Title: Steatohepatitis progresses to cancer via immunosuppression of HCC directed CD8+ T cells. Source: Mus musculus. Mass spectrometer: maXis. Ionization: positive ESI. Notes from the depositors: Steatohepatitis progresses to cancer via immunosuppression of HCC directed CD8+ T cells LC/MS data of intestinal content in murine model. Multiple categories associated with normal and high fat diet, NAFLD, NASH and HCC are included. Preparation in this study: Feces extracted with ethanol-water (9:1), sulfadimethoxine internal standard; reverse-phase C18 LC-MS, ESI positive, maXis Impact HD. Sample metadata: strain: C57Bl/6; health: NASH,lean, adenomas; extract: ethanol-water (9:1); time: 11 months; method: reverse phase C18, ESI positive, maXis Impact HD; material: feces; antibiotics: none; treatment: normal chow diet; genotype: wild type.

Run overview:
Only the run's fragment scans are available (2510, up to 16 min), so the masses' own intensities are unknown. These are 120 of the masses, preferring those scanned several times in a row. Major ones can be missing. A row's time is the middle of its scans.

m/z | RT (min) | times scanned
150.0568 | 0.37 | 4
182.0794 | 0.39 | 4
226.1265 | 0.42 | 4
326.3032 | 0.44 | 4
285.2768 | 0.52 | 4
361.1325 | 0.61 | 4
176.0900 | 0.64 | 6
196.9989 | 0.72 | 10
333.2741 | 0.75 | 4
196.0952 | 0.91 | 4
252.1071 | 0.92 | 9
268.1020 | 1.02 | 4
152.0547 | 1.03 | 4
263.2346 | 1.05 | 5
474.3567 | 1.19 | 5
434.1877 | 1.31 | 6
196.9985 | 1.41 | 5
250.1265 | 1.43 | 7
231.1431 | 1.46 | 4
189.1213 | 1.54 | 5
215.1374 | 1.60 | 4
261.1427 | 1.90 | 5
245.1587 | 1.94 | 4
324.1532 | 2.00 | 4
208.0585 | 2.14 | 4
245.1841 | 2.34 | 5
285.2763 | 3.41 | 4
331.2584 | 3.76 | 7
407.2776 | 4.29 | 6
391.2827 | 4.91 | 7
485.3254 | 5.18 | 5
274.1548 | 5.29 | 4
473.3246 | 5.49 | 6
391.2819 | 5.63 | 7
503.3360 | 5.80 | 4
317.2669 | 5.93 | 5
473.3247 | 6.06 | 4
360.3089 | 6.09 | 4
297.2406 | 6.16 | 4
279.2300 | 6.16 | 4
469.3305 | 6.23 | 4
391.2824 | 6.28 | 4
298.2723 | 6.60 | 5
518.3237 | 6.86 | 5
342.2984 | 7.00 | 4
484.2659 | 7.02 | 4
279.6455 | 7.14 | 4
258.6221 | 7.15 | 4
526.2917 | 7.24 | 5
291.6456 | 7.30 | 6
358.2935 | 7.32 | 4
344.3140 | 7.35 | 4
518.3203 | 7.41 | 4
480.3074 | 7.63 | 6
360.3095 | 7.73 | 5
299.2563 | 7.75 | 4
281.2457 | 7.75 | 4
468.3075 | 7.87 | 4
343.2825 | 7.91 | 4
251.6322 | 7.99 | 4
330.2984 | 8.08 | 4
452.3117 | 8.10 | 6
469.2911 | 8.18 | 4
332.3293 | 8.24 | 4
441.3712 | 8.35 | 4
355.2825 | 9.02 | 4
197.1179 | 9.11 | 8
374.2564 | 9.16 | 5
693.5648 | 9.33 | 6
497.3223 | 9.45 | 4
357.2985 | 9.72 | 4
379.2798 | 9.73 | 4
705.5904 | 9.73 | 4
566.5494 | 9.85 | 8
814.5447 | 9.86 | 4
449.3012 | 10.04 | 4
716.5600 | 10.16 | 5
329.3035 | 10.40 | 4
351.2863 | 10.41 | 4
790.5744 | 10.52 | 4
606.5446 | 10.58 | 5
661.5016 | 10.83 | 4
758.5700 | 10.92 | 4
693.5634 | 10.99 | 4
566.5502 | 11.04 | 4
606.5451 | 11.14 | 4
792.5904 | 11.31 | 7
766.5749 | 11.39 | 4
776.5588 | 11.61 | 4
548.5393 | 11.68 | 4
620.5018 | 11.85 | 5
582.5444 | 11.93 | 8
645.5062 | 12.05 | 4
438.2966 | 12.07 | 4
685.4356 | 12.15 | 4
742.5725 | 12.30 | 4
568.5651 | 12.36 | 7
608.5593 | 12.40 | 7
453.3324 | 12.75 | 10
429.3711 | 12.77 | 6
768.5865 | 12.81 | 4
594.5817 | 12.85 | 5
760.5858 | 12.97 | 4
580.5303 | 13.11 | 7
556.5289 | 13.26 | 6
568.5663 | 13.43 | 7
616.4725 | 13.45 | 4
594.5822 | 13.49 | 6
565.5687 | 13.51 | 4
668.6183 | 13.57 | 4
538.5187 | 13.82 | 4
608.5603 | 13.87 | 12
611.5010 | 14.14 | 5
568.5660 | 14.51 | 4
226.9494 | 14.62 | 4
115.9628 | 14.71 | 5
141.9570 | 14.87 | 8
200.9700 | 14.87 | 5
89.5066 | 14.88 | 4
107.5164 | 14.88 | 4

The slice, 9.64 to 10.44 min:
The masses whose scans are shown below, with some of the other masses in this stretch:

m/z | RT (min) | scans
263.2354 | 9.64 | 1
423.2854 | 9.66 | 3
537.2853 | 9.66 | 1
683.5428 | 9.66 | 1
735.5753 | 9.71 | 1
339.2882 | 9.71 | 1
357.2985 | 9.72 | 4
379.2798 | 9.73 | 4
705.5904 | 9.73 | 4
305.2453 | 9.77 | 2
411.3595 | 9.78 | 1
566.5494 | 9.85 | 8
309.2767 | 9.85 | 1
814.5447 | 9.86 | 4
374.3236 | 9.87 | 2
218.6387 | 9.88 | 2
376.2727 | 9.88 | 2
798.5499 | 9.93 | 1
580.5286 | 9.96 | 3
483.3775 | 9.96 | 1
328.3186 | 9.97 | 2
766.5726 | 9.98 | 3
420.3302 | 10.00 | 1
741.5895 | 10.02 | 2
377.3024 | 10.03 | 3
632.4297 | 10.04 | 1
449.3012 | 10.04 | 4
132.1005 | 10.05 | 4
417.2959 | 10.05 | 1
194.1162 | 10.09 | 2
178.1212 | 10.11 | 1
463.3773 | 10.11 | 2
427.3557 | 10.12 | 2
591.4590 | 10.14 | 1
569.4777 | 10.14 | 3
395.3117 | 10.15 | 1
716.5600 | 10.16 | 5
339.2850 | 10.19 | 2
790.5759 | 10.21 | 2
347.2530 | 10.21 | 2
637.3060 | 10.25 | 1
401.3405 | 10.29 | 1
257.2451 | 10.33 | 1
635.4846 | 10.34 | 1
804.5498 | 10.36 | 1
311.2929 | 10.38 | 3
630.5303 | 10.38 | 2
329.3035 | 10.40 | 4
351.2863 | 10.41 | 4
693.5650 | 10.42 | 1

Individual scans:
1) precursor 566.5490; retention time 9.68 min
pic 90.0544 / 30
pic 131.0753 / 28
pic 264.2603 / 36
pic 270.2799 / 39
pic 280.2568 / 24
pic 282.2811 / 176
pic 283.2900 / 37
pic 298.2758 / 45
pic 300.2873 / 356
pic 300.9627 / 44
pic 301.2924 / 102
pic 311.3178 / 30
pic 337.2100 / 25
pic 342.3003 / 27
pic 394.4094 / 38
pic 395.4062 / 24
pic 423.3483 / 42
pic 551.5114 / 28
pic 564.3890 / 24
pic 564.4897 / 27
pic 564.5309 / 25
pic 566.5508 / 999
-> Tentative composition C36H72NO3+.

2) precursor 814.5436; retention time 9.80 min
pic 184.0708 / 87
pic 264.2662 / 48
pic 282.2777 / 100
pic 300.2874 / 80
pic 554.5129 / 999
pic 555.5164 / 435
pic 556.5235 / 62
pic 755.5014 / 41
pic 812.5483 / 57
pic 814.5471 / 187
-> Likely the lipid PI-Cer 34:0;O4 (C40H80NO13P, [M+H]+). (p = 0.78)

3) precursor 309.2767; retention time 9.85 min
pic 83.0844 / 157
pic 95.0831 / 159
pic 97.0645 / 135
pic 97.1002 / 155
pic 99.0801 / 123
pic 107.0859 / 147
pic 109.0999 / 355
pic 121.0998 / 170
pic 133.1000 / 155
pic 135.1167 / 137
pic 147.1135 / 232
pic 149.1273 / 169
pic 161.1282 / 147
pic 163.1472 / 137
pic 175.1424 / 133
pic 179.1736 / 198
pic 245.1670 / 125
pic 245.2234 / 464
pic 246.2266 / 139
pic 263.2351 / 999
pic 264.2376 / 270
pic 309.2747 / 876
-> Ion C20H37O2+, likely [M+H]+ of C20H36O2; structure open. (p = 0.83) Class: Fatty Acyls.

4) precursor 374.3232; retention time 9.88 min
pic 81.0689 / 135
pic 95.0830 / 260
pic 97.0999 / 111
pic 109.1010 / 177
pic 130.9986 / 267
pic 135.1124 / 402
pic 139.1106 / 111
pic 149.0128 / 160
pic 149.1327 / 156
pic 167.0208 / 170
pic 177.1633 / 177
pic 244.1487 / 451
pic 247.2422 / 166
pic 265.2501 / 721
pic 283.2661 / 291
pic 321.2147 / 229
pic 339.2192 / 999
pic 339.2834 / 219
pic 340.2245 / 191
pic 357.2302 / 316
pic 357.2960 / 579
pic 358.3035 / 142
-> Ion formula C21H44NO4+; adduct and structure open. This scan alone may not settle the call. Some main peaks are unassigned, so the spectrum may be mixed.

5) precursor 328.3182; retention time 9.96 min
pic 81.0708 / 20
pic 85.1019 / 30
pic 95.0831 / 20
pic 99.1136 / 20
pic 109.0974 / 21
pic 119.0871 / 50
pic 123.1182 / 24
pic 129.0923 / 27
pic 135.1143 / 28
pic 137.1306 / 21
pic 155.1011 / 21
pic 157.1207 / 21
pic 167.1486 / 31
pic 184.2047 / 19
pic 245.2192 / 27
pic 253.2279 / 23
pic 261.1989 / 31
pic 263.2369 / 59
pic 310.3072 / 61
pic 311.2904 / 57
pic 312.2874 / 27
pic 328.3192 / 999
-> Tentative composition C20H42NO2+.

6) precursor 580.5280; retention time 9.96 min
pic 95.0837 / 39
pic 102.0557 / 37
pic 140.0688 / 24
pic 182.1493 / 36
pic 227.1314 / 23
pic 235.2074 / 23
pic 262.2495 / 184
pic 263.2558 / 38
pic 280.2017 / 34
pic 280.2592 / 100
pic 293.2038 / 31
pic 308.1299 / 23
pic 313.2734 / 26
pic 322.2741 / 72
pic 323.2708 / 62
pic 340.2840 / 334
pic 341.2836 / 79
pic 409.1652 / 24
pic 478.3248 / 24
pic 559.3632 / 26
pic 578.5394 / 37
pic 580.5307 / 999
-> Tentative composition C36H70NO4+. (p = 0.60)

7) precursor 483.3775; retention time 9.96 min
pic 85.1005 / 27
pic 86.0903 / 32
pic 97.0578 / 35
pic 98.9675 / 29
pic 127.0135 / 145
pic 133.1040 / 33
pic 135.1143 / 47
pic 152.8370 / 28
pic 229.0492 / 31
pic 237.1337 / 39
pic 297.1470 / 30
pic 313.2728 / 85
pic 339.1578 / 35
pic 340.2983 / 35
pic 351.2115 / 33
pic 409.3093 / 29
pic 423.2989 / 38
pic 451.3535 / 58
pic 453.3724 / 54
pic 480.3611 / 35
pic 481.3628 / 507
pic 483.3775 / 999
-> Ion formula C30H52NaO3+; adduct and structure open. This scan alone may not settle the call.

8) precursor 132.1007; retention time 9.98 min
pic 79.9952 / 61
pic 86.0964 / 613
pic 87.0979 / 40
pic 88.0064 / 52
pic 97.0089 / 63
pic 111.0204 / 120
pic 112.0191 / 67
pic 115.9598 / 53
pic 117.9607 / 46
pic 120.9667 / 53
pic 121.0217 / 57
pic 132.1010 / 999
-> Ion C6H14NO2+, likely [M+H]+ of C6H13NO2; structure open. (p = 0.93). Class: Carboxylic acids and derivatives. This scan alone may not settle the call.
Candidates for C6H13NO2 [M+H]+, with the chance of each:
Leucine, CC(C)CC(N)C(=O)O: 0.39
Isoleucine, CCC(C)C(N)C(=O)O: 0.11
not listed: 0.50

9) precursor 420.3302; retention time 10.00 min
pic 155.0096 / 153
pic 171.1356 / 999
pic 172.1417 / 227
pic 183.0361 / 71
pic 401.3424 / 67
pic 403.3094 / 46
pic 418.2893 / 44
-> Likely Triethylene glycol bis(2-ethylhexanoate), CCCCC(CC)C(=O)OCCOCCOCCOC(=O)C(CC)CCCC or a close isomer (C22H42O6, [M+NH4]+). (p = 0.75).
Candidates for C22H42O6 [M+NH4]+, with the chance of each:
Triethylene glycol bis(2-ethylhexanoate), CCCCC(CC)C(=O)OCCOCCOCCOC(=O)C(CC)CCCC: 0.43
2-[2-(2-octanoyloxyethoxy)ethoxy]ethyl octanoate, CCCCCCCC(=O)OCCOCCOCCOC(=O)CCCCCCC: 0.04
not listed: 0.53

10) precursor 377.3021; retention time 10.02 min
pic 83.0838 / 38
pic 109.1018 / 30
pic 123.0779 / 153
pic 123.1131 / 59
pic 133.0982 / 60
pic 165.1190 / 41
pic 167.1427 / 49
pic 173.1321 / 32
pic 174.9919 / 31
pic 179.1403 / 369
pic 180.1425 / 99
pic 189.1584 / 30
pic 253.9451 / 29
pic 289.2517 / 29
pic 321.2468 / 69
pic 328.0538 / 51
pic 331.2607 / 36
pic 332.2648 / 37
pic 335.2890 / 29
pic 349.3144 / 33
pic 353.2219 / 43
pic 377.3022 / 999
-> Tentative composition C24H41O3+. This scan alone may not settle the call. (p = 0.76)

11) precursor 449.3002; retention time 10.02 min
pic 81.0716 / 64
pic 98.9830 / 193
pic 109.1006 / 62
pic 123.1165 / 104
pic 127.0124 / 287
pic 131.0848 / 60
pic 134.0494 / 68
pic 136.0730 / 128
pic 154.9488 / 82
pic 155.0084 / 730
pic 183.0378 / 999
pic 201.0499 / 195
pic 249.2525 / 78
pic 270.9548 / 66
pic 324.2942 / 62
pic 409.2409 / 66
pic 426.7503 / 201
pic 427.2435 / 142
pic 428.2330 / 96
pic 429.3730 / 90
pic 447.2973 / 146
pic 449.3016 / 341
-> Tentative composition C23H46O6P+. This scan alone may not settle the call.

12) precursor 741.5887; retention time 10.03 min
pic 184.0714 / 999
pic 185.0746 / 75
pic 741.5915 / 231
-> Level 4: C42H82N2O6P+.

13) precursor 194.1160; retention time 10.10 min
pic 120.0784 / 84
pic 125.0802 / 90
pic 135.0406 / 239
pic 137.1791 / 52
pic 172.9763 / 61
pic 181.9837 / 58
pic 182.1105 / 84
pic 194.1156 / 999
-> Ion formula C11H16NO2+; adduct and structure open. This scan alone may not settle the call.

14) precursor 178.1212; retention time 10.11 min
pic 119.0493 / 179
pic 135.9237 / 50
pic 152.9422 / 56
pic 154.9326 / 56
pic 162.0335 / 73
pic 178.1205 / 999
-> Tentative composition C11H16NO+.

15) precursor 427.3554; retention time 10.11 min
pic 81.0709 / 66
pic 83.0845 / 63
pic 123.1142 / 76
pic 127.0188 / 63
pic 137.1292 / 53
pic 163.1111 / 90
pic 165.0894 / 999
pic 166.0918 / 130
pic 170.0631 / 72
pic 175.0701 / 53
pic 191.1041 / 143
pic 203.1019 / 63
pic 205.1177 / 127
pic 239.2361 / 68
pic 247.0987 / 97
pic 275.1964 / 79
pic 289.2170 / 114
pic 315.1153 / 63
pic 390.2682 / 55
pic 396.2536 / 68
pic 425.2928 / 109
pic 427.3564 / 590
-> Ion C29H47O2+, likely [M+H]+ of C29H46O2; structure open. (p = 0.82). Class: Prenol lipids.
Candidates for C29H46O2 [M+H]+, with the chance of each:
CC(C)=CCCC(C)=CCCC(C)CCCC1(C)CCc2c(C)c(O)c(C)c(C)c2O1: 0.38
Cc1c(C)c2c(c(C)c1O)CCC(C)(CCCC(C)CC=CC(C)C=CCC(C)C)O2: 0.07
C=CC(C(C)CCC=C(C)CCCC(C)C)C1(C)CCc2c(C)c(O)c(C)c(C)c2O1: 0.07
CC(C)=CCCC(C)CCCC(C)=CCCC1(C)CCc2c(C)c(O)c(C)c(C)c2O1 (in silico): 0.03
not listed: 0.45

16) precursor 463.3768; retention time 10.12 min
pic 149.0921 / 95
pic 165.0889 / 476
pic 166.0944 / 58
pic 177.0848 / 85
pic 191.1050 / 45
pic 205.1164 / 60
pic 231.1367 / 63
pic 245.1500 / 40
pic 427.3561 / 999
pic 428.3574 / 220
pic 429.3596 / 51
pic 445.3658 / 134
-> Tentatively Cc1c(C)c2c(c(C)c1O)CCC(C)(CCCC(C)CCCC(C)(O)CCCC(C)(C)O)O2 or a related isomer (C29H50O4, [M+H]+). (p = 0.51). Class: Prenol lipids.
Candidates for C29H50O4 [M+H]+, with the chance of each:
Cc1c(C)c2c(c(C)c1O)CCC(C)(CCCC(C)CCCC(C)(O)CCCC(C)(C)O)O2: 0.37
CC1=C(C)C(=O)C(CCC(C)(O)CCCC(C)CCCC(C)CCCC(C)(C)O)=C(C)C1=O: 0.10
Cc1c(C)c2c(c(C)c1O)CCC(C)(CCCC(C)CC(O)CC(C)CCCC(C)(C)O)O2: 0.09
Cc1c(C)c2c(c(C)c1O)CC(O)C(C)(CCCC(C)CCCC(C)CCCC(C)CO)O2 (in silico): 0.04
not listed: 0.40

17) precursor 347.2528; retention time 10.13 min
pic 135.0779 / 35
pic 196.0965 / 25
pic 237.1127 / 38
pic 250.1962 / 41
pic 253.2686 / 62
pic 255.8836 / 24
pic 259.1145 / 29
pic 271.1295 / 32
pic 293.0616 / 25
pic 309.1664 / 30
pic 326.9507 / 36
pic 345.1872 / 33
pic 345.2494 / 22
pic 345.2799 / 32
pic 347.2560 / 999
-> Tentative composition C20H36NaO3+. This scan alone may not settle the call.

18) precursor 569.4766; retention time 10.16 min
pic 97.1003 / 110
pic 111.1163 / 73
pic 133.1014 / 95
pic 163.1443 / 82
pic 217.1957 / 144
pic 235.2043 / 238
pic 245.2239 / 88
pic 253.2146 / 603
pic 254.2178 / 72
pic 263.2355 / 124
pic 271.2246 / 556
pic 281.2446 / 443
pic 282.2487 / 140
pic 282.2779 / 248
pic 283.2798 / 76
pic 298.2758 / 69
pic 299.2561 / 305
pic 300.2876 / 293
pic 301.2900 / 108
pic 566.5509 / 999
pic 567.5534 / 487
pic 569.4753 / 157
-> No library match. No confident formula. Small ions: 111.1163 C8H15+, 97.1003 C7H13+.

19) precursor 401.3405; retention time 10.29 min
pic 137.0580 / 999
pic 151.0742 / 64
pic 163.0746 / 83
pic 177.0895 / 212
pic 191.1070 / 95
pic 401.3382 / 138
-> Ion formula C27H45O2+; adduct and structure open. This scan alone may not settle the call. (p = 0.96)

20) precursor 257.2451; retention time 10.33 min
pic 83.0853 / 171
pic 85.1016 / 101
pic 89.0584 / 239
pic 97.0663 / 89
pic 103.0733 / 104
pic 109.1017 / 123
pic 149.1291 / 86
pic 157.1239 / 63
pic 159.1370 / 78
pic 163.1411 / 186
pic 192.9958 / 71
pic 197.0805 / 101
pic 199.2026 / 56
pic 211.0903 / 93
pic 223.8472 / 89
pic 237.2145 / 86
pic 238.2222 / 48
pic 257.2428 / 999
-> Ion C16H33O2+, likely [M+H]+ of C16H32O2; structure open.

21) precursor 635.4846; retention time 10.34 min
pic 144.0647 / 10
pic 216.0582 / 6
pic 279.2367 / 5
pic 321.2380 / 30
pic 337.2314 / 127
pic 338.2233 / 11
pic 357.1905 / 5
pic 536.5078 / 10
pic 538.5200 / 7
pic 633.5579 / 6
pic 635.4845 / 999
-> Tentative composition C36H68NaO7+. This scan alone may not settle the call. (p = 0.77)

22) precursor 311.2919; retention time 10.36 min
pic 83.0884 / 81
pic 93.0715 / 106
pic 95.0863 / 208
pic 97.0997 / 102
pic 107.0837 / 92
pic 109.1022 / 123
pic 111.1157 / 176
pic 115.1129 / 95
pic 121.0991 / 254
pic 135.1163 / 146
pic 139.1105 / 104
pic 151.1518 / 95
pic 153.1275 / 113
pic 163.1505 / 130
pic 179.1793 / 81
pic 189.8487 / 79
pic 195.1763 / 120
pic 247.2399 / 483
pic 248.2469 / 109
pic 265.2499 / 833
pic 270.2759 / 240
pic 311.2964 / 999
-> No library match. Tentative formulas, best first: C20H39O2+ 0.61. Top candidate: [M+H]+ of C20H38O2. Neutral losses: C2H6O to 265.2499. Small ions: 153.1275 C10H17O+, 111.1157 C8H15+, 97.0997 C7H13+, 95.0863 C7H11+.

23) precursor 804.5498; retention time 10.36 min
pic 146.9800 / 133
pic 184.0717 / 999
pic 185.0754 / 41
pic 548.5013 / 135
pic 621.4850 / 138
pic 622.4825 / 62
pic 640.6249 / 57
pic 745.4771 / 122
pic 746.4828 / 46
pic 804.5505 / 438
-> [M+H]+ of PC 38:7, C46H78NO8P. (p = 0.92)

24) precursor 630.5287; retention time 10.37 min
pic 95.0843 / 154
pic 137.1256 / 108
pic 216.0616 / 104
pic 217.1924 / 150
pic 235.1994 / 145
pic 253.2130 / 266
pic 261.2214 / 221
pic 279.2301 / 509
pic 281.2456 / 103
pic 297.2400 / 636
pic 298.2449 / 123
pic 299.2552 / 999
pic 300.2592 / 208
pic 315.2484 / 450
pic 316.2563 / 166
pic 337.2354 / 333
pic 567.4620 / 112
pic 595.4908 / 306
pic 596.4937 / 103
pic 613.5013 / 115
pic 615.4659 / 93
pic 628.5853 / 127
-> Tentative composition C36H72NO7+.

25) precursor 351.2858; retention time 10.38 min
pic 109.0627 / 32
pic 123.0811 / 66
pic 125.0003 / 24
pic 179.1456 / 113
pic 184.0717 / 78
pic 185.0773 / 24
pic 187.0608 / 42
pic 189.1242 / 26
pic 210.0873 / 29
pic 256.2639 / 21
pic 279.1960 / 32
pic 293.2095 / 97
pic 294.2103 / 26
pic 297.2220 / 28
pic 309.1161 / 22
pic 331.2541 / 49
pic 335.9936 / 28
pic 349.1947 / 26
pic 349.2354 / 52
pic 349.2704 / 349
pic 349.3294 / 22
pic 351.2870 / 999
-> Ion formula C20H40NaO3+; adduct and structure open. Another ion of the same compound would help confirm this.

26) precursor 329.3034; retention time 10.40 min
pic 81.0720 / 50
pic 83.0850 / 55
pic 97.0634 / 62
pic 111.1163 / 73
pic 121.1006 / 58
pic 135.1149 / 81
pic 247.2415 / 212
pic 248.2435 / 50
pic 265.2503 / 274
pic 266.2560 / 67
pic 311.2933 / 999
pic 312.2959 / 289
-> Level 3: related to the [M+H]+ ion of Methyl 12-hydroxyoctadecanoate, CCCCCCC(O)CCCCCCCCCCC(=O)OC, with +CH2 (+14.0157 Da). 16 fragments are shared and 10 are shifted. Ion C20H41O3+, neutral C20H40O3. The link is tentative.

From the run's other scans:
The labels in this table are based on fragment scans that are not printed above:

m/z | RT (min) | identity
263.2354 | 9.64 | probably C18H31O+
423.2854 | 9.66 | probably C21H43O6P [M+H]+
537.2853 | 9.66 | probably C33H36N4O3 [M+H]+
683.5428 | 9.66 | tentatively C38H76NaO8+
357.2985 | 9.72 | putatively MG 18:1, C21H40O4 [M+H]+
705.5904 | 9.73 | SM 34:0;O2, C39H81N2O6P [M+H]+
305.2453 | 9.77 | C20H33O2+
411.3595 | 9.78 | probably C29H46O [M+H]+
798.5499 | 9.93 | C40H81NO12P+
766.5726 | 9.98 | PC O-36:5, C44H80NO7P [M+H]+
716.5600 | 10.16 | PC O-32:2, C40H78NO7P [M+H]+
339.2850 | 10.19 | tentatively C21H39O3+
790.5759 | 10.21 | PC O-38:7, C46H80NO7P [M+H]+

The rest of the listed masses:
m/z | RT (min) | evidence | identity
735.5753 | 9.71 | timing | probably [2M+Na]+ of the molecule that gives 357.2985 (putatively MG 18:1)
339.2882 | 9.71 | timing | probably [M+H-H2O]+ of the molecule that gives 357.2985 (putatively MG 18:1)
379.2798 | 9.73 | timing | probably [M+Na]+ of the molecule that gives 357.2985 (putatively MG 18:1)
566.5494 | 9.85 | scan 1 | tentatively C36H72NO3+
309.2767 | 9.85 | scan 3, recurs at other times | probably C20H36O2 [M+H]+ (perhaps background, or a peak's tail)
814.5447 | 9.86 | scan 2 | likely PI-Cer 34:0;O4, C40H80NO13P [M+H]+
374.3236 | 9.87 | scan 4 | probably C21H44NO4+ (the spectrum may be mixed)
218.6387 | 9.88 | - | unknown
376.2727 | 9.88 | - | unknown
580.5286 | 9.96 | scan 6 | tentatively C36H70NO4+
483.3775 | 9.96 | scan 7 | probably C30H52NaO3+
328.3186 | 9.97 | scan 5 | tentatively C20H42NO2+
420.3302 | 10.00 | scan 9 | likely Triethylene glycol bis(2-ethylhexanoate) or an isomer, C22H42O6 [M+NH4]+, usually a lab contaminant
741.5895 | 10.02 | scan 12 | C42H82N2O6P+
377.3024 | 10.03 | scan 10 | tentatively C24H41O3+
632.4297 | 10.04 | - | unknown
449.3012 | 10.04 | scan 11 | tentatively C23H46O6P+
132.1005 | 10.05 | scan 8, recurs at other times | probably C6H13NO2 [M+H]+ (perhaps background, or a peak's tail)
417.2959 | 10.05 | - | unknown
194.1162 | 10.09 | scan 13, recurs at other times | probably C11H16NO2+ (perhaps background, or a peak's tail)
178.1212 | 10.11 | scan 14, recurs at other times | tentatively C11H16NO+ (perhaps background, or a peak's tail)
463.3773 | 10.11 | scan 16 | tentatively Cc1c(C)c2c(c(C)c1O)CCC(C)(CCCC(C)CCCC(C)(O)CCCC(C)(C)O)O2 or an isomer, C29H50O4 [M+H]+
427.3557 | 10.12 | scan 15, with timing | probably [M+H-2H2O]+ of the molecule that gives 463.3773 (C29H50O4)
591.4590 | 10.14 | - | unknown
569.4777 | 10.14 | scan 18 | unknown
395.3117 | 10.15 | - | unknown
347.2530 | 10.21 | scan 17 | tentatively C20H36NaO3+
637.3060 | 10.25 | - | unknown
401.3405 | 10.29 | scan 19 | probably C27H45O2+
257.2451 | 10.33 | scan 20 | probably C16H32O2 [M+H]+
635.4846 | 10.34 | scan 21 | tentatively C36H68NaO7+
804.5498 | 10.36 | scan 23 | PC 38:7, C46H78NO8P [M+H]+
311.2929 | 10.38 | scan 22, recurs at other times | unknown (perhaps background, or a peak's tail)
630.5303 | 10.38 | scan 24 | tentatively C36H72NO7+
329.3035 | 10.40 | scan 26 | probably C20H40O3 [M+H]+
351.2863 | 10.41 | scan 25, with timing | probably [M+Na]+ of the molecule that gives 329.3035 (C20H40O3)
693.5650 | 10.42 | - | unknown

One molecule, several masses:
- At 9.72 min, 4 masses probably come from one molecule, putatively MG 18:1 (C21H40O4): 357.2985 [M+H]+, 379.2798 [M+Na]+, 339.2882 [M+H-H2O]+ and 735.5753 [2M+Na]+.
- At 10.11 min, 2 masses probably come from one molecule, tentatively Cc1c(C)c2c(c(C)c1O)CCC(C)(CCCC(C)CCCC(C)(O)CCCC(C)(C)O)O2 or an isomer (C29H50O4): 463.3773 [M+H]+ and 427.3557 [M+H-2H2O]+.
- At 10.40 min, 2 masses probably come from one molecule, C20H40O3: 329.3035 [M+H]+ and 351.2863 [M+Na]+.